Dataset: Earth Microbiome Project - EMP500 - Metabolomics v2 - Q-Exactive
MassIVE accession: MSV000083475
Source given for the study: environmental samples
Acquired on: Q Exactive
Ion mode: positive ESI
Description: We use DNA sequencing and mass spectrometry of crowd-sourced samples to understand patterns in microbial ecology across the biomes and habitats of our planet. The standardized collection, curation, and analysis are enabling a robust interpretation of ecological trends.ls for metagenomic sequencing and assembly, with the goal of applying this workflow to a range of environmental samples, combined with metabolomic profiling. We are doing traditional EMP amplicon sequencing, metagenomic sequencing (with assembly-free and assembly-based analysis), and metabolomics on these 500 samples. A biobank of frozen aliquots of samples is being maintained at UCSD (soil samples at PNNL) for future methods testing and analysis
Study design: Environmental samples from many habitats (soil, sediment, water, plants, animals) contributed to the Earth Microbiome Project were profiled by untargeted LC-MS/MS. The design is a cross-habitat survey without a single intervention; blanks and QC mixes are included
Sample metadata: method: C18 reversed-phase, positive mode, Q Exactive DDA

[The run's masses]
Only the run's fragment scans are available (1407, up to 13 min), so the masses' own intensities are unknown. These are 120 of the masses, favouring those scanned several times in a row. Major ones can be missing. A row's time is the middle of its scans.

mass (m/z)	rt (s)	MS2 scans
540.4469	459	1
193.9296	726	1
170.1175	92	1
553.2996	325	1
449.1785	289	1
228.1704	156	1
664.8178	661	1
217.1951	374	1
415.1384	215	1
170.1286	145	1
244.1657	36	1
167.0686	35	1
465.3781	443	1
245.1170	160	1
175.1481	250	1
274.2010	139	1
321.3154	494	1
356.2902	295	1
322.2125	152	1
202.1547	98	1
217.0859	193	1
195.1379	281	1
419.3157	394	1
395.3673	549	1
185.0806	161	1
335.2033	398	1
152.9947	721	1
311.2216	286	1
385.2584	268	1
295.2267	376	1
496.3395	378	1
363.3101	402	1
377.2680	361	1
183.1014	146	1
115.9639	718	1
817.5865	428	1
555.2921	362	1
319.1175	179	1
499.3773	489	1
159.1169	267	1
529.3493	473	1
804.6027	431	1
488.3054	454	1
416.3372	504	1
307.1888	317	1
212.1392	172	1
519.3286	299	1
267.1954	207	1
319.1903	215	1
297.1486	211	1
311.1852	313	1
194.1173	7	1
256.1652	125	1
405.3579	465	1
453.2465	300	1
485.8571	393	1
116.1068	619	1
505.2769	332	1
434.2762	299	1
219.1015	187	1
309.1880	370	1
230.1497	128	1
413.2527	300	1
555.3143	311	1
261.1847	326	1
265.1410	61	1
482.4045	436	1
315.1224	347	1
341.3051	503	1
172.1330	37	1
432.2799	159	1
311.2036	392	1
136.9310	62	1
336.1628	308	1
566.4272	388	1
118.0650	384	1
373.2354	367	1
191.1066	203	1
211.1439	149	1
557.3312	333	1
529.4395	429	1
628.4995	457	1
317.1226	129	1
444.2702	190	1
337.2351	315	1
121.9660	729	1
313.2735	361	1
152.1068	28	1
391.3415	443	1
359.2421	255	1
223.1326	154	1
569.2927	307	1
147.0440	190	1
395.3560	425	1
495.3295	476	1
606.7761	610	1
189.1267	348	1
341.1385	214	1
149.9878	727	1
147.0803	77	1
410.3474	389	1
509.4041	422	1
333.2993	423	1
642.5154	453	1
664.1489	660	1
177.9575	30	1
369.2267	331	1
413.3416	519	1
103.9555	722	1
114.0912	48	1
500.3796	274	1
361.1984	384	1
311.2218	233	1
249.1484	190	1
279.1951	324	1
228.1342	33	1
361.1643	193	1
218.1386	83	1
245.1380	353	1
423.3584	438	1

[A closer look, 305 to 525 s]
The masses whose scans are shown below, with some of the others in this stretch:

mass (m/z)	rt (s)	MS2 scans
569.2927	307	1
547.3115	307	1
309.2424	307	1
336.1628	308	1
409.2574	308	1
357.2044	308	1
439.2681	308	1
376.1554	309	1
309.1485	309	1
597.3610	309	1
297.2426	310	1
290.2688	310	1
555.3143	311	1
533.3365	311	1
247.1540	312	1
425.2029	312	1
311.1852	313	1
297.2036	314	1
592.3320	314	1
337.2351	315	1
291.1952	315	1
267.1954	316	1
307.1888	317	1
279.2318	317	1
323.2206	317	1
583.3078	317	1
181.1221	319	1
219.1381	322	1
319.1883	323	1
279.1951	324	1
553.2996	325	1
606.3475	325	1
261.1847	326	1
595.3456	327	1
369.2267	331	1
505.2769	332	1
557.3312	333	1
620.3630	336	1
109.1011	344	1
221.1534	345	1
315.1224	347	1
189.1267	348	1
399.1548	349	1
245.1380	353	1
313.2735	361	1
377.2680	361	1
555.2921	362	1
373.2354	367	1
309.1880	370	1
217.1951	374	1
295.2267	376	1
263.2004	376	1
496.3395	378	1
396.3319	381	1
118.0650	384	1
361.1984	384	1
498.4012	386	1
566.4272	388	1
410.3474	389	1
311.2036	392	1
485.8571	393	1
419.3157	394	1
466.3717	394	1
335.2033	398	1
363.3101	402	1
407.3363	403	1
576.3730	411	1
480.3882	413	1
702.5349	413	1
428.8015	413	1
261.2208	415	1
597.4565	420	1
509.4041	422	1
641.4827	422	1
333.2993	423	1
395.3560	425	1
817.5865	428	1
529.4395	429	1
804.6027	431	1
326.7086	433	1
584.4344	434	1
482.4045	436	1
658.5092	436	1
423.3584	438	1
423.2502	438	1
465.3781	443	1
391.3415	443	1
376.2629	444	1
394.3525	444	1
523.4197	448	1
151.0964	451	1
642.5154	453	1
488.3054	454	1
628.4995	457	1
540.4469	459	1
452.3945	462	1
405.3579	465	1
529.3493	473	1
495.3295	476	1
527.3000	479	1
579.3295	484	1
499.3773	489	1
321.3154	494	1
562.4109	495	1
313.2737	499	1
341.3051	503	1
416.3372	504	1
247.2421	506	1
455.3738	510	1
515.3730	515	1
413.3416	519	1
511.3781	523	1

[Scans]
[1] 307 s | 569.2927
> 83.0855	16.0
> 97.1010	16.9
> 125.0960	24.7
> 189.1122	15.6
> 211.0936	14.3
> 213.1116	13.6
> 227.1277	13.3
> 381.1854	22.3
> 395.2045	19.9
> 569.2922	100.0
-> Tentative composition C27H46NaO11+. Estimated probability 0.64.
Assigned peaks:
  83.0855 = C6H11+
  97.1010 = C7H13+
  125.0960 = C8H13O+
  189.1122 = C9H17O4+
  211.0936 = C9H16NaO4+
  213.1116 = C11H17O4+
  227.1277 = C12H19O4+
  395.2045 = C19H32NaO7+
  569.2922 = C27H46NaO11+ (precursor)

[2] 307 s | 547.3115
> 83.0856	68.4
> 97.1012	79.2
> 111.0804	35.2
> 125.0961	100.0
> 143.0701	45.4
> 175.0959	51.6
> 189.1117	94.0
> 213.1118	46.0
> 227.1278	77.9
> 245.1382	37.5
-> Tentative composition C27H47O11+.
Assigned peaks:
  83.0856 = C6H11+
  97.1012 = C7H13+
  111.0804 = C7H11O+
  125.0961 = C8H13O+
  143.0701 = C7H11O3+
  175.0959 = C8H15O4+
  189.1117 = C9H17O4+
  213.1118 = C11H17O4+
  227.1278 = C12H19O4+
  245.1382 = C12H21O5+

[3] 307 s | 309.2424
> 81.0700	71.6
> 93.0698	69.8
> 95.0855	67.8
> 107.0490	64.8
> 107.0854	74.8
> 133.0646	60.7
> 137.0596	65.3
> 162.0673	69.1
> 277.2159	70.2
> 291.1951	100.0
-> Ion formula C19H33O3+; adduct and structure open. Estimated probability 0.99.
Assigned peaks:
  81.0700 = C6H9+
  93.0698 = C7H9+
  95.0855 = C7H11+
  107.0490 = C7H7O+
  107.0854 = C8H11+
  133.0646 = C9H9O+
  137.0596 = C8H9O2+
  277.2159 = C18H29O2+ loss of CH4O

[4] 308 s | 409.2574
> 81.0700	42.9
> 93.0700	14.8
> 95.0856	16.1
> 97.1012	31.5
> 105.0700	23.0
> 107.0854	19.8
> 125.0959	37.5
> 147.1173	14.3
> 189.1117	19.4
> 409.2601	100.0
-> Tentative formulas, best first: C23H37O6+ 0.63. Assuming C23H37O6+: peaks explained: 189.1117 C9H17O4+, 147.1173 C11H15+, 125.0959 C8H13O+, 107.0854 C8H11+, 105.0700 C8H9+, 97.1012 C7H13+, 95.0856 C7H11+, 93.0700 C7H9+, 81.0700 C6H9+. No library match.

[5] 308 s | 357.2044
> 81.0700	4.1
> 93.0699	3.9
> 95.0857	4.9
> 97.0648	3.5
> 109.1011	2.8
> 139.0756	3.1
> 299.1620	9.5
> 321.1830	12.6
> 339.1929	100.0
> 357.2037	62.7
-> Tentative composition C20H30NaO4+. This scan alone may not settle the call. Estimated probability 0.82.
Assigned peaks:
  81.0700 = C6H9+
  95.0857 = C7H11+
  299.1620 = C17H24NaO3+ loss of C3H6O
  339.1929 = C20H28NaO3+ loss of H2O
  357.2037 = C20H30NaO4+ (precursor)

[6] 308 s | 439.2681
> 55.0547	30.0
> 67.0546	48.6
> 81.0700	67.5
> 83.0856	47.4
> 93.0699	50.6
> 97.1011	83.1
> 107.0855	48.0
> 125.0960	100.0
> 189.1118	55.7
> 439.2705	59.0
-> Tentative composition C24H39O7+. Estimated probability 0.74.
Assigned peaks:
  55.0547 = C4H7+
  67.0546 = C5H7+
  81.0700 = C6H9+
  83.0856 = C6H11+
  93.0699 = C7H9+
  97.1011 = C7H13+
  107.0855 = C8H11+
  125.0960 = C8H13O+
  189.1118 = C9H17O4+
  439.2705 = C24H39O7+ (precursor)

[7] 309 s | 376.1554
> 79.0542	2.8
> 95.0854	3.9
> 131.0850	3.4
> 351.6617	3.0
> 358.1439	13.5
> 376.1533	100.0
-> Losses from the precursor: H2O to 358.1439. Tentative formulas, best first: C23H22NO4+ 0.53; C18H27NNaO4S+ 0.12. The first would be C23H21NO4 as [M+H]+. Assuming C23H22NO4+: assigned ions: 358.1439 C23H20NO3+, 131.0850 C10H11+, 95.0854 C7H11+, 79.0542 C6H7+. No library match.

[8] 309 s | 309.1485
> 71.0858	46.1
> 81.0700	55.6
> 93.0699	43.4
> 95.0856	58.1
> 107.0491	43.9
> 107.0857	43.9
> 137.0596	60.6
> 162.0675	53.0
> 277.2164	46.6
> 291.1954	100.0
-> Tentative composition C20H21O3+. This scan alone may not settle the call. Estimated probability 0.80.
Assigned peaks:
  71.0858 = C5H11+
  81.0700 = C6H9+
  93.0699 = C7H9+
  95.0856 = C7H11+
  107.0491 = C7H7O+
  107.0857 = C8H11+
  137.0596 = C8H9O2+
  162.0675 = C10H10O2+•

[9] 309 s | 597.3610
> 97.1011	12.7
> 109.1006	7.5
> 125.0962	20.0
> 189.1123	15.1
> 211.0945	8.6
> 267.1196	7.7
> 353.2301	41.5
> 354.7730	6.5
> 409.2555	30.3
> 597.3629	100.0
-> Likely formula C30H54O10 ([M+Na]+, ion C30H54NaO10+). Estimated probability 0.84.
Assigned peaks:
  97.1011 = C7H13+
  109.1006 = C8H13+
  125.0962 = C8H13O+
  189.1123 = C9H17O4+
  211.0945 = C9H16NaO4+
  267.1196 = C12H20NaO5+
  353.2301 = C18H34NaO5+
  409.2555 = C21H38NaO6+
  597.3629 = C30H54NaO10+ (precursor)

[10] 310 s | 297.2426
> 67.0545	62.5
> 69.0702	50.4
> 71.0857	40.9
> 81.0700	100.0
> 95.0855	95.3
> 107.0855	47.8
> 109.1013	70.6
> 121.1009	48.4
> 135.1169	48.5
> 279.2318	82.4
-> A weak lead: FA 18:1;O2, C18H34O4, [M+H-H2O]+. Estimated probability 0.54.
Assigned peaks:
  67.0545 = C5H7+
  69.0702 = C5H9+
  71.0857 = C5H11+
  81.0700 = C6H9+
  95.0855 = C7H11+
  107.0855 = C8H11+
  109.1013 = C8H13+
  121.1009 = C9H13+
  135.1169 = C10H15+
  279.2318 = C18H31O2+ loss of H2O

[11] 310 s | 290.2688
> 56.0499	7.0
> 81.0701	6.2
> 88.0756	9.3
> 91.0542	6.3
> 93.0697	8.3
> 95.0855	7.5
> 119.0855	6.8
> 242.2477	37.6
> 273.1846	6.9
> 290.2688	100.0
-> Tentative composition C16H36NO3+. Estimated probability 0.86.
Chance of each structure for C16H32O3 [M+NH4]+:
  hydroxyhexadecanoate, CCCCCCCCCCCCCCC(O)C(=O)O: 0.09
  16-hydroxypalmitic acid, O=C(O)CCCCCCCCCCCCCCCO: 0.06
  none of these: 0.85
Assigned peaks:
  56.0499 = C3H6N+
  81.0701 = C6H9+
  88.0756 = C4H10NO+
  91.0542 = C7H7+
  93.0697 = C7H9+
  95.0855 = C7H11+
  119.0855 = C9H11+
  242.2477 = C15H32NO+ loss of CH4O2
  290.2688 = C16H36NO3+ (precursor)

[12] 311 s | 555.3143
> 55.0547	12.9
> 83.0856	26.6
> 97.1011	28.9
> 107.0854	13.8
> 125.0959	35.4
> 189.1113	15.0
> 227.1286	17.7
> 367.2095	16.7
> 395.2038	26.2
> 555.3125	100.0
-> Tentative composition C27H48NaO10+.
Assigned peaks:
  55.0547 = C4H7+
  83.0856 = C6H11+
  97.1011 = C7H13+
  107.0854 = C8H11+
  125.0959 = C8H13O+
  189.1113 = C9H17O4+
  227.1286 = C12H19O4+
  367.2095 = C18H32NaO6+
  395.2038 = C19H32NaO7+
  555.3125 = C27H48NaO10+ (precursor)

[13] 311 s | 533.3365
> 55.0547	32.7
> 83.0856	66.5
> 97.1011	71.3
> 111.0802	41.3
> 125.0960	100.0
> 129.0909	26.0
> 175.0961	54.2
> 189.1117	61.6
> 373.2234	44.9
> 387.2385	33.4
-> By mass alone: 129.0909 C7H13O2+, 125.0960 C8H13O+, 111.0802 C7H11O+, 97.1011 C7H13+, 83.0856 C6H11+, 55.0547 C4H7+. Tentative formulas, best first: C26H50N2O7P+ 0.09. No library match.

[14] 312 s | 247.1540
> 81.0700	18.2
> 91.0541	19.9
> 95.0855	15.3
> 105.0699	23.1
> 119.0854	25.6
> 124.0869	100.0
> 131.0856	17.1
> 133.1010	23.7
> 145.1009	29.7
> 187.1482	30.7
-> Likely formula C12H22O5 ([M+H]+, ion C12H23O5+). This scan alone may not settle the call. Estimated probability 0.83.
Chance of each structure for C12H22O5 [M+H]+:
  dibutyl (s)-malate, CCCCOC(=O)CC(O)C(=O)OCCCC: 0.21
  none of these: 0.79
Assigned peaks:
  81.0700 = C6H9+
  91.0541 = C7H7+
  95.0855 = C7H11+
  105.0699 = C8H9+
  119.0854 = C9H11+
  131.0856 = C10H11+
  133.1010 = C10H13+
  145.1009 = C11H13+

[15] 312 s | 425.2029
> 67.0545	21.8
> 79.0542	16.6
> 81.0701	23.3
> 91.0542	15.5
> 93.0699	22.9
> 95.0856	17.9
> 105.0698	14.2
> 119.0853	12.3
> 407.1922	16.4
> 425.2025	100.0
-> Losses from the precursor: H2O to 407.1922. Tentative formulas, best first: C19H29N4O7+ 0.54; C18H33O11+ 0.45. The first would be C19H28N4O7 as [M+H]+. Assuming C19H29N4O7+: assigned ions: 407.1922 C19H27N4O6+, 119.0853 C9H11+, 105.0698 C8H9+, 95.0856 C7H11+, 93.0699 C7H9+, 91.0542 C7H7+, 81.0701 C6H9+, 79.0542 C6H7+, 67.0545 C5H7+. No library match.

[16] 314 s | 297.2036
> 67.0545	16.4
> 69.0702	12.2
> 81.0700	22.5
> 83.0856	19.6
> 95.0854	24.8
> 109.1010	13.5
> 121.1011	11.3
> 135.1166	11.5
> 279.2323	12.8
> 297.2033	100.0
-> By mass alone: 95.0854 C7H11+, 83.0856 C6H11+, 81.0700 C6H9+, 69.0702 C5H9+, 67.0545 C5H7+. Tentative formulas, best first: C15H30NaO4+ 0.09. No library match. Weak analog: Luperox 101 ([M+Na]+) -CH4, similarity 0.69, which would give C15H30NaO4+.

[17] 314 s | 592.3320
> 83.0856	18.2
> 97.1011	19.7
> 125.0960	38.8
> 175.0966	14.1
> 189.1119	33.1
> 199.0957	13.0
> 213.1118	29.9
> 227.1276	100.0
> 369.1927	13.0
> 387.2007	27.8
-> Tentative composition C28H50NO12+.
Assigned peaks:
  83.0856 = C6H11+
  97.1011 = C7H13+
  125.0960 = C8H13O+
  175.0966 = C8H15O4+
  189.1119 = C9H17O4+
  199.0957 = C10H15O4+
  213.1118 = C11H17O4+
  227.1276 = C12H19O4+
  387.2007 = C19H31O8+

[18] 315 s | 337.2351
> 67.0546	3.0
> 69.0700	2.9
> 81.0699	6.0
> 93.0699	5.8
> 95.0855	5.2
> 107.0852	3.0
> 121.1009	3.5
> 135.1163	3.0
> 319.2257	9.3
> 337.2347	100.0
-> Likely formula C18H34O4 ([M+Na]+, ion C18H34NaO4+). This scan alone may not settle the call. Estimated probability 0.75.
Assigned peaks:
  67.0546 = C5H7+
  69.0700 = C5H9+
  81.0699 = C6H9+
  93.0699 = C7H9+
  95.0855 = C7H11+
  107.0852 = C8H11+
  121.1009 = C9H13+
  135.1163 = C10H15+
  337.2347 = C18H34NaO4+ (precursor)

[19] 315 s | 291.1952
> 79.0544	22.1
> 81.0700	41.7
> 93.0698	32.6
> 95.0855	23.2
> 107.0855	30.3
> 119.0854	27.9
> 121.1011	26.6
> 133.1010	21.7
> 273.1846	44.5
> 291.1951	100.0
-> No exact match. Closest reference: FA 18:4;O ([M+H-H2O]+ 275.2006), shifted by +15.9949 (+O). (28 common, 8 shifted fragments) That gives C18H27O3+. Reads as an extra oxygen (hydroxylated or oxidized form). The formula is firmer than the structure.
Assigned peaks:
  79.0544 = C6H7+
  81.0700 = C6H9+
  93.0698 = C7H9+
  95.0855 = C7H11+
  107.0855 = C8H11+
  119.0854 = C9H11+
  121.1011 = C9H13+
  133.1010 = C10H13+
  273.1846 = C18H25O2+ loss of H2O
  291.1951 = C18H27O3+ (precursor)

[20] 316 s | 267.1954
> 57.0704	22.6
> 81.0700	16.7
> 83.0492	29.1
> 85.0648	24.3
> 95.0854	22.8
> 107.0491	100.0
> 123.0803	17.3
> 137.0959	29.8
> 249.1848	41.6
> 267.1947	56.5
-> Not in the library, but it fragments like FA 18:3;O offset by -28.0313 = -C2H4. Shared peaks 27, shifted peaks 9. Likely C16H26O3, observed as [M+H]+. Treat the relationship as a lead only.
Assigned peaks:
  57.0704 = C4H9+
  81.0700 = C6H9+
  83.0492 = C5H7O+
  85.0648 = C5H9O+
  95.0854 = C7H11+
  107.0491 = C7H7O+
  123.0803 = C8H11O+
  137.0959 = C9H13O+
  249.1848 = C16H25O2+ loss of H2O
  267.1947 = C16H27O3+ (precursor)

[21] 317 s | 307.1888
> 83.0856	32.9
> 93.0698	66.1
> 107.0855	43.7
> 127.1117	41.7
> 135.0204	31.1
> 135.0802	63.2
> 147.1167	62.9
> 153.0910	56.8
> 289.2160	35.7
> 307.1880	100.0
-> By mass alone: 147.1167 C11H15+, 135.0802 C9H11O+, 127.1117 C8H15O+, 107.0855 C8H11+, 93.0698 C7H9+, 83.0856 C6H11+. No formula scored well. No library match.

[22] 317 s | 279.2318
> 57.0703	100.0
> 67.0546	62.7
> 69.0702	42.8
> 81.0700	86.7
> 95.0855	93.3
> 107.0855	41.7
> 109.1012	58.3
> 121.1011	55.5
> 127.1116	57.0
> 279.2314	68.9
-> Ion formula C18H31O2+; adduct and structure open. Estimated probability 1.00. Likely class: Fatty Acyls.
Assigned peaks:
  57.0703 = C4H9+
  67.0546 = C5H7+
  69.0702 = C5H9+
  81.0700 = C6H9+
  95.0855 = C7H11+
  107.0855 = C8H11+
  109.1012 = C8H13+
  121.1011 = C9H13+
  127.1116 = C8H15O+
  279.2314 = C18H31O2+ (precursor)

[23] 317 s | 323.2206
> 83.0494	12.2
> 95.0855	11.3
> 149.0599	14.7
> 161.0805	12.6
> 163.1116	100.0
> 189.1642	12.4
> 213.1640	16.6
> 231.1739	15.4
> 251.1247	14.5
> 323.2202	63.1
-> Ion formula C19H31O4+; adduct and structure open. Estimated probability 1.00.
Assigned peaks:
  83.0494 = C5H7O+
  95.0855 = C7H11+
  149.0599 = C9H9O2+
  161.0805 = C7H13O4+
  163.1116 = C11H15O+
  189.1642 = C14H21+
  213.1640 = C16H21+
  231.1739 = C16H23O+ loss of C3H8O3
  323.2202 = C19H31O4+ (precursor)

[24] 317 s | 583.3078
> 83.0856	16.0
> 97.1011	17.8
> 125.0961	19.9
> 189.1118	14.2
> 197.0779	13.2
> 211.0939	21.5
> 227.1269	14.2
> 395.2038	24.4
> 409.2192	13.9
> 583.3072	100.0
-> Tentative composition C28H48NaO11+. Estimated probability 0.57.
Assigned peaks:
  83.0856 = C6H11+
  97.1011 = C7H13+
  125.0961 = C8H13O+
  189.1118 = C9H17O4+
  197.0779 = C8H14NaO4+
  211.0939 = C9H16NaO4+
  227.1269 = C12H19O4+
  395.2038 = C19H32NaO7+
  409.2192 = C20H34NaO7+
  583.3072 = C28H48NaO11+ (precursor)

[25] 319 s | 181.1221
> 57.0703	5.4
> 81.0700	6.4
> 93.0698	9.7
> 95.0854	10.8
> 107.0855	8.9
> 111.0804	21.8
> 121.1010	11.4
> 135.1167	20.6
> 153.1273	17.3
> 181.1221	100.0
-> Likely formula C11H16O2 ([M+H]+, ion C11H17O2+). Estimated probability 0.86.
Assigned peaks:
  57.0703 = C4H9+
  81.0700 = C6H9+
  93.0698 = C7H9+ loss of C4H8O2
  95.0854 = C7H11+ loss of C4H6O2
  107.0855 = C8H11+ loss of C3H6O2
  111.0804 = C7H11O+ loss of C4H6O
  121.1010 = C9H13+ loss of C2H4O2
  135.1167 = C10H15+ loss of CH2O2
  153.1273 = C10H17O+ loss of CO
  181.1221 = C11H17O2+ (precursor)

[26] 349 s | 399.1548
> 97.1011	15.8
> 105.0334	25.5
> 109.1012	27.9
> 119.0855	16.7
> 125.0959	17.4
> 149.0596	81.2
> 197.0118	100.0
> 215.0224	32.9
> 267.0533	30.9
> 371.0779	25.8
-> By mass alone: 125.0959 C8H13O+, 119.0855 C9H11+, 109.1012 C8H13+, 97.1011 C7H13+. No formula scored well. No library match.

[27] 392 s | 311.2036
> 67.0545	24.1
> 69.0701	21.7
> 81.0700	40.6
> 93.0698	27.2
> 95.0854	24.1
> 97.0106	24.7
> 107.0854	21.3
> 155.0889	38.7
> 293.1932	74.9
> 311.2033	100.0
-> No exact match. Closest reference: FA 18:3;O ([M+H]+ 295.2268), shifted by +15.9772 (+S -O). 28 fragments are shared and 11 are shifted. That gives C18H30O2S ([M+H]+). The link is tentative.
Assigned peaks:
  67.0545 = C5H7+
  69.0701 = C5H9+
  81.0700 = C6H9+
  93.0698 = C7H9+
  95.0854 = C7H11+
  97.0106 = C5H5S+
  107.0854 = C8H11+
  293.1932 = C18H29OS+ loss of H2O
  311.2033 = C18H31O2S+ (precursor)

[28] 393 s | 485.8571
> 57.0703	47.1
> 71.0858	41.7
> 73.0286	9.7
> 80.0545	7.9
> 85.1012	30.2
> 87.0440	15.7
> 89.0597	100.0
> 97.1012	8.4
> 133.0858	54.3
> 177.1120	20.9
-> By mass alone: 133.0858 C6H13O3+, 97.1012 C7H13+, 89.0597 C4H9O2+, 87.0440 C4H7O2+, 85.1012 C6H13+, 73.0286 C3H5O2+, 71.0858 C5H11+, 57.0703 C4H9+. No formula scored well. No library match.

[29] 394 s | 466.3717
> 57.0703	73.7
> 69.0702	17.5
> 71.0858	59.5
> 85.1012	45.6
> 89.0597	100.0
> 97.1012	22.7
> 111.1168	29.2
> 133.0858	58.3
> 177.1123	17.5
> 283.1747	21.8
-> Likely formula C24H48O7 ([M+NH4]+, ion C24H52NO7+). Estimated probability 0.93. Likely class: Organooxygen compounds.
Chance of each structure for C24H48O7 [M+NH4]+:
  CCCCCCCCCCC=COCCOCCOCCOCCOCCOCCO (in silico): 0.08
  OCCOCCOCCOCCOCCOCCOC1CCCCCCCCCCC1 (in silico): 0.05
  none of these: 0.87
Assigned peaks:
  57.0703 = C4H9+
  69.0702 = C5H9+
  71.0858 = C5H11+
  85.1012 = C6H13+
  97.1012 = C7H13+
  111.1168 = C8H15+
  283.1747 = C12H27O7+

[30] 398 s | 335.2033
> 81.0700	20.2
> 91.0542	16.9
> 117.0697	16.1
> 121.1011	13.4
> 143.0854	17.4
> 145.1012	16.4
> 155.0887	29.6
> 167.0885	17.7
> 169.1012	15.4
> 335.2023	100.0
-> The ion is best explained as C20H31O2S+.
Assigned peaks:
  81.0700 = C6H9+
  91.0542 = C7H7+
  117.0697 = C9H9+
  121.1011 = C9H13+
  143.0854 = C11H11+
  145.1012 = C11H13+
  155.0887 = C9H15S+
  167.0885 = C10H15S+
  169.1012 = C13H13+
  335.2023 = C20H31O2S+ (precursor)

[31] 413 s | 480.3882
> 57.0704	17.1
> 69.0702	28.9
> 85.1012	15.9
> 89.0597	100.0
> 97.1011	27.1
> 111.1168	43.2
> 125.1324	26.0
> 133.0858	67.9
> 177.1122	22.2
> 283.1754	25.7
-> Likely formula C25H50O7 ([M+NH4]+, ion C25H54NO7+). Estimated probability 0.97. Likely class: Organooxygen compounds.
Assigned peaks:
  57.0704 = C4H9+
  69.0702 = C5H9+
  85.1012 = C6H13+
  97.1011 = C7H13+
  111.1168 = C8H15+
  125.1324 = C9H17+
  283.1754 = C12H27O7+

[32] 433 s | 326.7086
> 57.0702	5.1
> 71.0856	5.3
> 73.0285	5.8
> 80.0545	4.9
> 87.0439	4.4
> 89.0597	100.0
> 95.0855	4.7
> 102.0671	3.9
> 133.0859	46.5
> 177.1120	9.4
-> By mass alone: 89.0597 C4H9O2+, 73.0285 C3H5O2+, 71.0856 C5H11+, 57.0702 C4H9+. No formula scored well. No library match.

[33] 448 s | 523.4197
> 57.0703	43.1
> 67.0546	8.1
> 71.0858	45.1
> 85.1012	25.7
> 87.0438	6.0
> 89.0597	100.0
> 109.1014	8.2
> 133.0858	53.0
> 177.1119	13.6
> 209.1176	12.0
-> Likely formula C28H58O8 ([M+H]+, ion C28H59O8+). Estimated probability 0.96. Likely class: Organooxygen compounds.
Chance of each structure for C28H58O8 [M+H]+:
  CCCCCCCCCCCCCCOCCOCCOCCOCCOCCOCCOCCO: 0.48
  CCCCCCCCCCCC(C)COCCOCCOCCOCCOCCOCCOCCO (in silico): 0.03
  none of these: 0.49
Assigned peaks:
  57.0703 = C4H9+
  67.0546 = C5H7+
  71.0858 = C5H11+
  85.1012 = C6H13+
  87.0438 = C4H7O2+
  109.1014 = C8H13+
  209.1176 = C12H17O3+

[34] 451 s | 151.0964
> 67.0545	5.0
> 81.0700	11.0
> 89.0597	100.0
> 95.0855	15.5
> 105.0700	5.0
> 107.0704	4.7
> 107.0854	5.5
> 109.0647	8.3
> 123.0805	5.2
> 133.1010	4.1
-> Likely formula C6H14O4 ([M+H]+, ion C6H15O4+). Estimated probability 0.99. Likely class: Organooxygen compounds.
Chance of each structure for C6H14O4 [M+H]+:
  Triethylene glycol, OCCOCCOCCO: 0.56
  none of these: 0.44
Assigned peaks:
  67.0545 = C5H7+
  89.0597 = C4H9O2+ loss of C2H6O2
  107.0704 = C4H11O3+ loss of C2H4O

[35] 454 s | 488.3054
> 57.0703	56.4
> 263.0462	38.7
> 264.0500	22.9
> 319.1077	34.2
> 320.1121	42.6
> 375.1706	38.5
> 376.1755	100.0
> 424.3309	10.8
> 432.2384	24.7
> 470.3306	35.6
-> By mass alone: 57.0703 C4H9+. No formula scored well. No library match.

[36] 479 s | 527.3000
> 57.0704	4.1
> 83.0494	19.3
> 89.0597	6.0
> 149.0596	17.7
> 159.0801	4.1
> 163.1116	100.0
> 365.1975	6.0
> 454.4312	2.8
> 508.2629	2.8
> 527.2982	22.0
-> Tentative formulas, best first: C31H43O7+ 0.89. Assuming C31H43O7+: fragment formulas: 163.1116 C11H15O+, 159.0801 C11H11O+, 149.0596 C9H9O2+, 83.0494 C5H7O+, 57.0704 C4H9+. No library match.

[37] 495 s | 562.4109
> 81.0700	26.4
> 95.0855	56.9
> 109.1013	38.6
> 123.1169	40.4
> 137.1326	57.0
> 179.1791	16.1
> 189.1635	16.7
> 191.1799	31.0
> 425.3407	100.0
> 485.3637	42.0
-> Likely formula C33H52O6 ([M+NH4]+, ion C33H56NO6+). Estimated probability 0.93.
Assigned peaks:
  81.0700 = C6H9+
  95.0855 = C7H11+
  109.1013 = C8H13+
  123.1169 = C9H15+
  137.1326 = C10H17+
  179.1791 = C13H23+
  189.1635 = C14H21+
  191.1799 = C14H23+
  425.3407 = C29H45O2+
  485.3637 = C31H49O4+ loss of C2H7NO2

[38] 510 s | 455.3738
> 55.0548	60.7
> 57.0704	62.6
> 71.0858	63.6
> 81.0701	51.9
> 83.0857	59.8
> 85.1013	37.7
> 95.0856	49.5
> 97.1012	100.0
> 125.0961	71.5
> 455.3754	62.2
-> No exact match. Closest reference: Bis(2-ethylhexyl) nonanedioate, CCCCC(CC)COC(=O)CCCCCCCC(=O)OCC(CC)CCCC ([M+H]+ 413.3625), shifted by +42.0106 (+C2H2O). 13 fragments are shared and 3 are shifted. That gives C27H50O5 ([M+H]+). The formula is firmer than the structure.
Assigned peaks:
  55.0548 = C4H7+
  57.0704 = C4H9+
  71.0858 = C5H11+
  81.0701 = C6H9+
  83.0857 = C6H11+
  97.1012 = C7H13+
  125.0961 = C8H13O+
  455.3754 = C27H51O5+ (precursor)

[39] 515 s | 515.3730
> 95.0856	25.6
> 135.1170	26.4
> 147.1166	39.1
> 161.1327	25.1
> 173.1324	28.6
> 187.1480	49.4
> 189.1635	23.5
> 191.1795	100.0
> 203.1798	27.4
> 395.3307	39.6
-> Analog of Platanic acid (CC(=O)C1CCC2(C(=O)O)CCC3(C)C(CCC4C5(C)CCC(O)C(C)(C)C5CCC43C)C12); mass difference +56.0262, +C3H4O. (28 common, 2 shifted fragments) Ion C32H51O5+, neutral C32H50O5. Treat the relationship as a lead only.
Assigned peaks:
  95.0856 = C7H11+
  135.1170 = C10H15+
  147.1166 = C11H15+
  161.1327 = C12H17+
  173.1324 = C13H17+
  187.1480 = C14H19+
  189.1635 = C14H21+
  191.1795 = C14H23+
  203.1798 = C15H23+
  395.3307 = C28H43O+

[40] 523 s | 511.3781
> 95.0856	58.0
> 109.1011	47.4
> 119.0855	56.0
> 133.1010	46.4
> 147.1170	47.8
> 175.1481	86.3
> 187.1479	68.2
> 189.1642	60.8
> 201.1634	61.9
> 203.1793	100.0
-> Ion formula C33H51O4+; adduct and structure open. Estimated probability 1.00. Likely class: Prenol lipids.
Assigned peaks:
  95.0856 = C7H11+
  109.1011 = C8H13+
  119.0855 = C9H11+
  133.1010 = C10H13+
  147.1170 = C11H15+
  175.1481 = C13H19+
  187.1479 = C14H19+
  189.1642 = C14H21+
  201.1634 = C15H21+
  203.1793 = C15H23+

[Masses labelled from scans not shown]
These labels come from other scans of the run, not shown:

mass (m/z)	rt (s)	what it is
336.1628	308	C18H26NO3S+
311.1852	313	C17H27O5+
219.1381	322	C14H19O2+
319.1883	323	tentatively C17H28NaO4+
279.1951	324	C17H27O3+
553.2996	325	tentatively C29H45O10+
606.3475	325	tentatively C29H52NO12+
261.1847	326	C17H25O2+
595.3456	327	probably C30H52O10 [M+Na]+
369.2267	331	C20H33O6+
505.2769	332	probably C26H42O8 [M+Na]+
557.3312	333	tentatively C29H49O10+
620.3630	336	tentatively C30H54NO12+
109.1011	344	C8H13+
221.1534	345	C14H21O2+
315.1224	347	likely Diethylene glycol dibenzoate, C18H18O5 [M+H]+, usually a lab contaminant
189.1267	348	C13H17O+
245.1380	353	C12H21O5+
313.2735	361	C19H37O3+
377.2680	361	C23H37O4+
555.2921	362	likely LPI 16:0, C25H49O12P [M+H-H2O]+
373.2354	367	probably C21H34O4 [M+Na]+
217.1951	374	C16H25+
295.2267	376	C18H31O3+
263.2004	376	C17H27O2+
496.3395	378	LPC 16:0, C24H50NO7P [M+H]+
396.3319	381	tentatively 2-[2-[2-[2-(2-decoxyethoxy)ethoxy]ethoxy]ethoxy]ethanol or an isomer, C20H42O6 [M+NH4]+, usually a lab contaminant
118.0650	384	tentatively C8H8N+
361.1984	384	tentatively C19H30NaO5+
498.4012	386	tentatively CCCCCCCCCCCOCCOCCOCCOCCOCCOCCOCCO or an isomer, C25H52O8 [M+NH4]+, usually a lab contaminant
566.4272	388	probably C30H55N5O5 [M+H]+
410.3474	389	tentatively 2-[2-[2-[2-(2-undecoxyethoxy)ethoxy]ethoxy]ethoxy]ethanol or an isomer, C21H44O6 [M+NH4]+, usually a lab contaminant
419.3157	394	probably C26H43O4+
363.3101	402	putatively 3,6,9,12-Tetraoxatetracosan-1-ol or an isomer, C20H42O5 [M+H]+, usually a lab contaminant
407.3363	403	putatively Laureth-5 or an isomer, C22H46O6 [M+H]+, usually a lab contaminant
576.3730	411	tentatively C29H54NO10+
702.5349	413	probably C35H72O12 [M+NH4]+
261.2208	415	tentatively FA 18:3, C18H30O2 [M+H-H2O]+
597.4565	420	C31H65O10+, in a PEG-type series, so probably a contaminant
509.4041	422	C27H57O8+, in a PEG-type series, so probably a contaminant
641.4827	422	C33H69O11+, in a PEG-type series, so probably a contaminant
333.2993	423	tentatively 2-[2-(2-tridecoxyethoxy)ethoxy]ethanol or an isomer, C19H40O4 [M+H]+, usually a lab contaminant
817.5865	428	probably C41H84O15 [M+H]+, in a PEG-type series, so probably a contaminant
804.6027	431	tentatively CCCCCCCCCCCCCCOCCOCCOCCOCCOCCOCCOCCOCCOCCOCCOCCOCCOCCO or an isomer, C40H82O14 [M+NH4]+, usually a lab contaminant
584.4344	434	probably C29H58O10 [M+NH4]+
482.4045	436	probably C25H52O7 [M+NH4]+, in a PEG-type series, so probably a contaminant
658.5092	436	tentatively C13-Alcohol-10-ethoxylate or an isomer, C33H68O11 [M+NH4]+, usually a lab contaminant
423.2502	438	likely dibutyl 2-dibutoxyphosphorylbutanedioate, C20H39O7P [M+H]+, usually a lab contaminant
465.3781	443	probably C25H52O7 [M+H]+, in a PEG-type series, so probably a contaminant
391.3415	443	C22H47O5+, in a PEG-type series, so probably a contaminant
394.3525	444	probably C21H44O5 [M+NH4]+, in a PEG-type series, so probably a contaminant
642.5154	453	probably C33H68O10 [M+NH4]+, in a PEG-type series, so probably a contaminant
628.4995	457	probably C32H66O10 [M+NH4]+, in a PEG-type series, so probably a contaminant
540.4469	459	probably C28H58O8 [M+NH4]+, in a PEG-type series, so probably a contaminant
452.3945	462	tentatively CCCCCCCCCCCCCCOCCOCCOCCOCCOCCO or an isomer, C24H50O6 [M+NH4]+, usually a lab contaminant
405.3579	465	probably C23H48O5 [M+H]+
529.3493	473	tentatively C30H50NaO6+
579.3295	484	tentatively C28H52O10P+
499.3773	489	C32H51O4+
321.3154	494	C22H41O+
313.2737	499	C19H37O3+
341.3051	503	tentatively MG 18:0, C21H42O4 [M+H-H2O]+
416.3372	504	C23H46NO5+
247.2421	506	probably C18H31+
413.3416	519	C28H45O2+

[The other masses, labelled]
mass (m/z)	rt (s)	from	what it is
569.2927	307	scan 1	tentatively C27H46NaO11+
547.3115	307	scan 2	tentatively C27H47O11+
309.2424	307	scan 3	C19H33O3+
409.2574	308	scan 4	unlabelled
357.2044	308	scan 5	tentatively C20H30NaO4+
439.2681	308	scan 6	tentatively C24H39O7+
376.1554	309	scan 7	unlabelled
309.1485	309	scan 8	tentatively C20H21O3+
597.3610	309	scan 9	probably C30H54O10 [M+Na]+
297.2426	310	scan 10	tentatively FA 18:1;O2, C18H34O4 [M+H-H2O]+
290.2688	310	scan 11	tentatively C16H36NO3+
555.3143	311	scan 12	tentatively C27H48NaO10+
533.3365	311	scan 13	unlabelled
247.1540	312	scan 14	probably C12H22O5 [M+H]+
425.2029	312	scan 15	unlabelled
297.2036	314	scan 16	unlabelled
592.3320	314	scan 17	tentatively C28H50NO12+
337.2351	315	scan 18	probably C18H34O4 [M+Na]+
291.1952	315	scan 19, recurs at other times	C18H27O3+ (perhaps background, or a peak's tail)
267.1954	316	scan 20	probably C16H26O3 [M+H]+
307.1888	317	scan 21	unlabelled
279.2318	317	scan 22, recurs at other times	C18H31O2+ (perhaps background, or a peak's tail)
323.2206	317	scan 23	C19H31O4+
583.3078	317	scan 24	tentatively C28H48NaO11+
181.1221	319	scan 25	probably C11H16O2 [M+H]+
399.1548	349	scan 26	unlabelled
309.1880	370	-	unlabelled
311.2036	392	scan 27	probably C18H30O2S [M+H]+
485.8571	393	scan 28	unlabelled
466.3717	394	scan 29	probably C24H48O7 [M+NH4]+
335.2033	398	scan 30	C20H31O2S+
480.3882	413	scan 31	probably C25H50O7 [M+NH4]+
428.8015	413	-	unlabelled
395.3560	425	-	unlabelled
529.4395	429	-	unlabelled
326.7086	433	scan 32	unlabelled
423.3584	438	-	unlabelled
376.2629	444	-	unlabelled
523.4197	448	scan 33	probably C28H58O8 [M+H]+, in a PEG-type series, so probably a contaminant
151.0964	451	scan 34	probably C6H14O4 [M+H]+
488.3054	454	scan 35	unlabelled
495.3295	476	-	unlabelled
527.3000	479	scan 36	unlabelled
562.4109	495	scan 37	probably C33H52O6 [M+NH4]+
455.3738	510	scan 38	probably C27H50O5 [M+H]+
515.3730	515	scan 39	C32H51O5+
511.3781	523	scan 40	C33H51O4+